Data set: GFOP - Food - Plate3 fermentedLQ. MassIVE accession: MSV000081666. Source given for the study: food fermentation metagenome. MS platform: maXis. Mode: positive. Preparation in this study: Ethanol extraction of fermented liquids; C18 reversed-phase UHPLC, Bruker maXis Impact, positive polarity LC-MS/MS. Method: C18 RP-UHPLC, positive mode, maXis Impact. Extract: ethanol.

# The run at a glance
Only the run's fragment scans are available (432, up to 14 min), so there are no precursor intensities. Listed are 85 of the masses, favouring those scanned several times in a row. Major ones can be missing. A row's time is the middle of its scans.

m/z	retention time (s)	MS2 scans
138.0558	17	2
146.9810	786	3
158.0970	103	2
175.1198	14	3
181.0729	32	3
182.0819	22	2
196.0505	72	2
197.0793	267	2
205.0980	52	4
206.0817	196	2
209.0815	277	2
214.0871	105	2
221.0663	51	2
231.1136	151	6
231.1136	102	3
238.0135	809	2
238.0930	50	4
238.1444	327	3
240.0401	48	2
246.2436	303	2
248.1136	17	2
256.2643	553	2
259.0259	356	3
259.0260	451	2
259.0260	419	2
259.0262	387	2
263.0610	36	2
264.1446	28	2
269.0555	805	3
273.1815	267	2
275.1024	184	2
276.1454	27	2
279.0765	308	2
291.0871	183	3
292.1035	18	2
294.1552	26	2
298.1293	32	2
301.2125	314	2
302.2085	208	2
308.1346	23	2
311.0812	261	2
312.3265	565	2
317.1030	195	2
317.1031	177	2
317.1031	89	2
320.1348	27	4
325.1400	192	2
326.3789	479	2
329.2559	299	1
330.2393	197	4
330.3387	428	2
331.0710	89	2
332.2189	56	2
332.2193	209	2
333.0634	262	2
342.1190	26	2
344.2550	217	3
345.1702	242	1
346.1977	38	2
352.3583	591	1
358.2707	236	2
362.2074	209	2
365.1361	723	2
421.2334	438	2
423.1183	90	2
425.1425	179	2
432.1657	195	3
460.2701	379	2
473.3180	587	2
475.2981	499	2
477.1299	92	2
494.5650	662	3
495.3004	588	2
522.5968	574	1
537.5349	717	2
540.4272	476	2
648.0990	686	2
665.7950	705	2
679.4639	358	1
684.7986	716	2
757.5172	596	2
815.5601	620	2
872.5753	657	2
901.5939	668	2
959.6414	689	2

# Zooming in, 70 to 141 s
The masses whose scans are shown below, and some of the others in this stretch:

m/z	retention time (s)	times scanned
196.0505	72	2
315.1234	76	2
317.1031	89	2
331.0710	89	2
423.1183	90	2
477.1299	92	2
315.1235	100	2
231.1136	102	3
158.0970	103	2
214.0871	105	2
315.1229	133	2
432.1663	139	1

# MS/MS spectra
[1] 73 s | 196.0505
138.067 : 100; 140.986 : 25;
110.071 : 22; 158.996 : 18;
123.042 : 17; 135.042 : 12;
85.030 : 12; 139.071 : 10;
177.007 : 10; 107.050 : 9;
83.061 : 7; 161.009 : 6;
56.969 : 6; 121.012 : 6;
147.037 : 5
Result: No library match. No confident formula. Low-mass fragments fit 83.061 C4H7N2+.

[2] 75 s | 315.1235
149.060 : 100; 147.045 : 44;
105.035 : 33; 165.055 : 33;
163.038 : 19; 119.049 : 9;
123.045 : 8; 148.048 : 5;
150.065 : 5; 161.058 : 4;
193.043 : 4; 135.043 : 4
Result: Likely formula C18H18O5 ([M+H]+, ion C18H19O5+). A better scan would help confirm this. (p = 0.79).
Ranked candidates for C18H18O5 [M+H]+:
- Diethylene glycol dibenzoate, O=C(OCCOCCOC(=O)c1ccccc1)c1ccccc1, p=0.23
- none of these, p=0.77
Peak assignments:
- m/z 105.035 C7H5O+
- m/z 119.049 C8H7O+
- m/z 123.045 C7H7O2+
- m/z 147.045 C9H7O2+
- m/z 149.060 C9H9O2+
- m/z 165.055 C9H9O3+

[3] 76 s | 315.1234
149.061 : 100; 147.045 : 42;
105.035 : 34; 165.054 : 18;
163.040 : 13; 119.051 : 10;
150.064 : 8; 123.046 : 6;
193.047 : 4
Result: Likely Diethylene glycol dibenzoate, O=C(OCCOCCOC(=O)c1ccccc1)c1ccccc1 or a close isomer (C18H18O5, [M+H]+). (p = 0.82).
Ranked candidates for C18H18O5 [M+H]+:
- Diethylene glycol dibenzoate, O=C(OCCOCCOC(=O)c1ccccc1)c1ccccc1, p=0.39
- none of these, p=0.61
Peak assignments:
- m/z 105.035 C7H5O+
- m/z 119.051 C8H7O+
- m/z 123.046 C7H7O2+
- m/z 147.045 C9H7O2+
- m/z 149.061 C9H9O2+
- m/z 163.040 C9H7O3+

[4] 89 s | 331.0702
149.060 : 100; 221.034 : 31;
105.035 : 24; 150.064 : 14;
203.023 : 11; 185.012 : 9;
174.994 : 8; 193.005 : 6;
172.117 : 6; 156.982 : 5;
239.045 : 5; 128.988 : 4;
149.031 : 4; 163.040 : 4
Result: Likely calcium adduct ion: CaC12H19O8+. (p = 0.59)

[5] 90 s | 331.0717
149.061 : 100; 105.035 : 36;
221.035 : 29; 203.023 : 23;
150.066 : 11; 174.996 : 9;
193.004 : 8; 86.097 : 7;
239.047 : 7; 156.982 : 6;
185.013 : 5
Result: Likely calcium adduct ion: CaC12H19O8+. (p = 0.59)

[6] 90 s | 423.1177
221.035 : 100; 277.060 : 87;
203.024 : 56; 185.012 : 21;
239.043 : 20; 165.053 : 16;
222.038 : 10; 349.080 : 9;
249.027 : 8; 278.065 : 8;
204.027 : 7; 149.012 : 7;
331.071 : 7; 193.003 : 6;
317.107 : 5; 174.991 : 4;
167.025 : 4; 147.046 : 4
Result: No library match. Tentative formulas, best first: C20H20N2NaO7+ 0.13. Neutral losses: C6H10O4 to 277.060.

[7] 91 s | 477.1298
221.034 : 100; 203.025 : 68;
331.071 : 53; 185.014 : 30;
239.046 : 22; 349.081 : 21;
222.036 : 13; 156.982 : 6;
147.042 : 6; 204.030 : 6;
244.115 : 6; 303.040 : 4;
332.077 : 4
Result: Reads as metal adduct ion. (p = 0.73)

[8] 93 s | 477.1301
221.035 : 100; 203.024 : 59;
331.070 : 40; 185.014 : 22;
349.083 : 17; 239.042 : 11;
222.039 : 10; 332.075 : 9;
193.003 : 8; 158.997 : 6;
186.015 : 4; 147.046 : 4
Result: Reads as metal adduct ion. (p = 0.73)

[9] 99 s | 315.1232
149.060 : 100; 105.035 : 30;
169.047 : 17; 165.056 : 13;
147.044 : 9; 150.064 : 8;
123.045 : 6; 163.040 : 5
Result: Likely Diethylene glycol dibenzoate, O=C(OCCOCCOC(=O)c1ccccc1)c1ccccc1 or a close isomer (C18H18O5, [M+H]+). (p = 0.84).
Ranked candidates for C18H18O5 [M+H]+:
- Diethylene glycol dibenzoate, O=C(OCCOCCOC(=O)c1ccccc1)c1ccccc1, p=0.40
- none of these, p=0.60
Peak assignments:
- m/z 105.035 C7H5O+
- m/z 123.045 C7H7O2+
- m/z 147.044 C9H7O2+
- m/z 149.060 C9H9O2+
- m/z 163.040 C9H7O3+
- m/z 165.056 C9H9O3+

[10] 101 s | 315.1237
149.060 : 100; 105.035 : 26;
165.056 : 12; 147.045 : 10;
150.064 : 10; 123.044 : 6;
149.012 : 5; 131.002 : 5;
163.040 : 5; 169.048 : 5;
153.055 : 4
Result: Likely Diethylene glycol dibenzoate, O=C(OCCOCCOC(=O)c1ccccc1)c1ccccc1 or a close isomer (C18H18O5, [M+H]+). (p = 0.85).
Ranked candidates for C18H18O5 [M+H]+:
- Diethylene glycol dibenzoate, O=C(OCCOCCOC(=O)c1ccccc1)c1ccccc1, p=0.40
- none of these, p=0.60
Peak assignments:
- m/z 105.035 C7H5O+
- m/z 123.044 C7H7O2+
- m/z 147.045 C9H7O2+
- m/z 149.060 C9H9O2+
- m/z 153.055 C8H9O3+
- m/z 163.040 C9H7O3+
- m/z 165.056 C9H9O3+

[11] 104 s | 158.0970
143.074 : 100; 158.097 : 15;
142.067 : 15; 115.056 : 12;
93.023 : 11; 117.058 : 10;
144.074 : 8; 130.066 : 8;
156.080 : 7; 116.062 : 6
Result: Ion formula C11H12N+; adduct and structure open. Possibly formed in the source. (p = 0.98).
Peak assignments:
- m/z 115.056 C9H7+ (C2H5N lost)
- m/z 130.066 C9H8N+ (C2H4 lost)
- m/z 142.067 C10H8N+ (CH4 lost)
- m/z 143.074 C10H9N+•
- m/z 158.097 C11H12N+ (precursor)

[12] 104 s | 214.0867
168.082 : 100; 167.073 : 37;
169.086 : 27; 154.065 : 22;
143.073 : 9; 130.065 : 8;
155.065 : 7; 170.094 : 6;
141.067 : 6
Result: Ion formula C13H12NO2+; adduct and structure open. This ion alone may not settle the call. (p = 0.96).
Peak assignments:
- m/z 167.073 C12H9N+•
- m/z 168.082 C12H10N+ (CH2O2 lost)

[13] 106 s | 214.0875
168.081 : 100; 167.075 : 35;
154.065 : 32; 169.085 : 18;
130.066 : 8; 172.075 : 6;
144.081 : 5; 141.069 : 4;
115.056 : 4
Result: Tentative composition C13H12NO2+. The call may need more than this one scan. (p = 0.63).
Peak assignments:
- m/z 115.056 C9H7+ (C4H5NO2 lost)
- m/z 130.066 C9H8N+ (C4H4O2 lost)
- m/z 144.081 C10H10N+ (C3H2O2 lost)
- m/z 154.065 C11H8N+ (C2H4O2 lost)
- m/z 168.081 C12H10N+ (CH2O2 lost)

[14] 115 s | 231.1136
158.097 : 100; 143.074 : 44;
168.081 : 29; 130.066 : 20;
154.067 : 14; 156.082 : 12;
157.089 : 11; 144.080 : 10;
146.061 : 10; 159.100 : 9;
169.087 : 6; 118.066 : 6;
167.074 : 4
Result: Neutral formula C13H14N2O2 ([M+H]+); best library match Tetrahydroharman-3-carboxylic acid, SMILES CC1NC(C(=O)O)Cc2c1[nH]c1ccccc21. (Alkaloids and derivatives / Harmala alkaloids).
Peak assignments:
- m/z 118.066 C8H8N+
- m/z 130.066 C9H8N+ indolylmethyl (quinolinium)
- m/z 143.074 C10H9N+•
- m/z 146.061 C9H8NO+ (C4H7NO lost)
- m/z 154.067 C11H8N+ (C2H7NO2 lost)
- m/z 156.082 C11H10N+ (C2H5NO2 lost)
- m/z 157.089 C11H11N+•
- m/z 158.097 C11H12N+ (C2H3NO2 lost)
- m/z 168.081 C12H10N+ (CH5NO2 lost)

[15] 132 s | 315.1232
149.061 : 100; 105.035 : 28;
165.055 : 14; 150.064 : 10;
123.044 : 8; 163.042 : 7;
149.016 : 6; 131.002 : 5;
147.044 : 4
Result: Likely Diethylene glycol dibenzoate, O=C(OCCOCCOC(=O)c1ccccc1)c1ccccc1 (C18H18O5, [M+H]+). A better scan would help confirm this. (p = 0.77).
Ranked candidates for C18H18O5 [M+H]+:
- Diethylene glycol dibenzoate, O=C(OCCOCCOC(=O)c1ccccc1)c1ccccc1, p=0.77
- none of these, p=0.23
Peak assignments:
- m/z 105.035 C7H5O+ benzoyl
- m/z 123.044 C7H7O2+ (*OC(=O)c1ccccc1)
- m/z 147.044 C9H7O2+
- m/z 149.061 C9H9O2+ (*CCOC(=O)c1ccccc1)
- m/z 165.055 C9H9O3+ (*OCCOC(=O)c1ccccc1)

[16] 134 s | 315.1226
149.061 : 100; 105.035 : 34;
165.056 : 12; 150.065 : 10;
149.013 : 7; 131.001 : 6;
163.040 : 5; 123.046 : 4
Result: Likely Diethylene glycol dibenzoate, O=C(OCCOCCOC(=O)c1ccccc1)c1ccccc1 or a close isomer (C18H18O5, [M+H]+). (p = 0.86).
Ranked candidates for C18H18O5 [M+H]+:
- Diethylene glycol dibenzoate, O=C(OCCOCCOC(=O)c1ccccc1)c1ccccc1, p=0.41
- none of these, p=0.59
Peak assignments:
- m/z 105.035 C7H5O+
- m/z 149.061 C9H9O2+
- m/z 163.040 C9H7O3+
- m/z 165.056 C9H9O3+

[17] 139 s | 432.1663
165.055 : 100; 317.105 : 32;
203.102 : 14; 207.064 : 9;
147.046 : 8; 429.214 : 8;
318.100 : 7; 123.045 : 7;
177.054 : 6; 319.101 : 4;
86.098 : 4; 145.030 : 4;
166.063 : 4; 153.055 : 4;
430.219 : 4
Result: Tentative composition C22H26NO8+. (p = 0.81).
Peak assignments:
- m/z 86.098 C5H12N+
- m/z 123.045 C7H7O2+
- m/z 145.030 C9H5O2+
- m/z 147.046 C9H7O2+
- m/z 153.055 C8H9O3+
- m/z 165.055 C9H9O3+
- m/z 317.105 C17H17O6+
- m/z 318.100 C16H16NO6+

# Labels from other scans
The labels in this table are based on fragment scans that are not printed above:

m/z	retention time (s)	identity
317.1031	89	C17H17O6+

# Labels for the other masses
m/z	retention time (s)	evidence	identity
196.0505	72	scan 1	unassigned
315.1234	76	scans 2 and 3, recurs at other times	likely Diethylene glycol dibenzoate or an isomer, C18H18O5 [M+H]+, usually a lab contaminant (perhaps background, or a peak's tail)
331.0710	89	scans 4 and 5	probably a calcium adduct ion
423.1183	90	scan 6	unassigned
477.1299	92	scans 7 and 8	probably a metal adduct ion
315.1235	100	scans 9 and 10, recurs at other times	likely Diethylene glycol dibenzoate or an isomer, C18H18O5 [M+H]+, usually a lab contaminant (perhaps background, or a peak's tail)
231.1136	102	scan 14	putatively Tetrahydroharman-3-carboxylic acid, C13H14N2O2 [M+H]+
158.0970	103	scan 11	probably C11H12N+
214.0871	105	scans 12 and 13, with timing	probably [M+H-NH3]+ of the molecule that gives 231.1136 (putatively Tetrahydroharman-3-carboxylic acid)
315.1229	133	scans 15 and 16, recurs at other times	likely Diethylene glycol dibenzoate, C18H18O5 [M+H]+, usually a lab contaminant (perhaps background, or a peak's tail)
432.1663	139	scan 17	tentatively C22H26NO8+

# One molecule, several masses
- At 102 s, 2 masses probably come from one molecule, putatively Tetrahydroharman-3-carboxylic acid (C13H14N2O2): 231.1136 [M+H]+ and 214.0871 [M+H-NH3]+.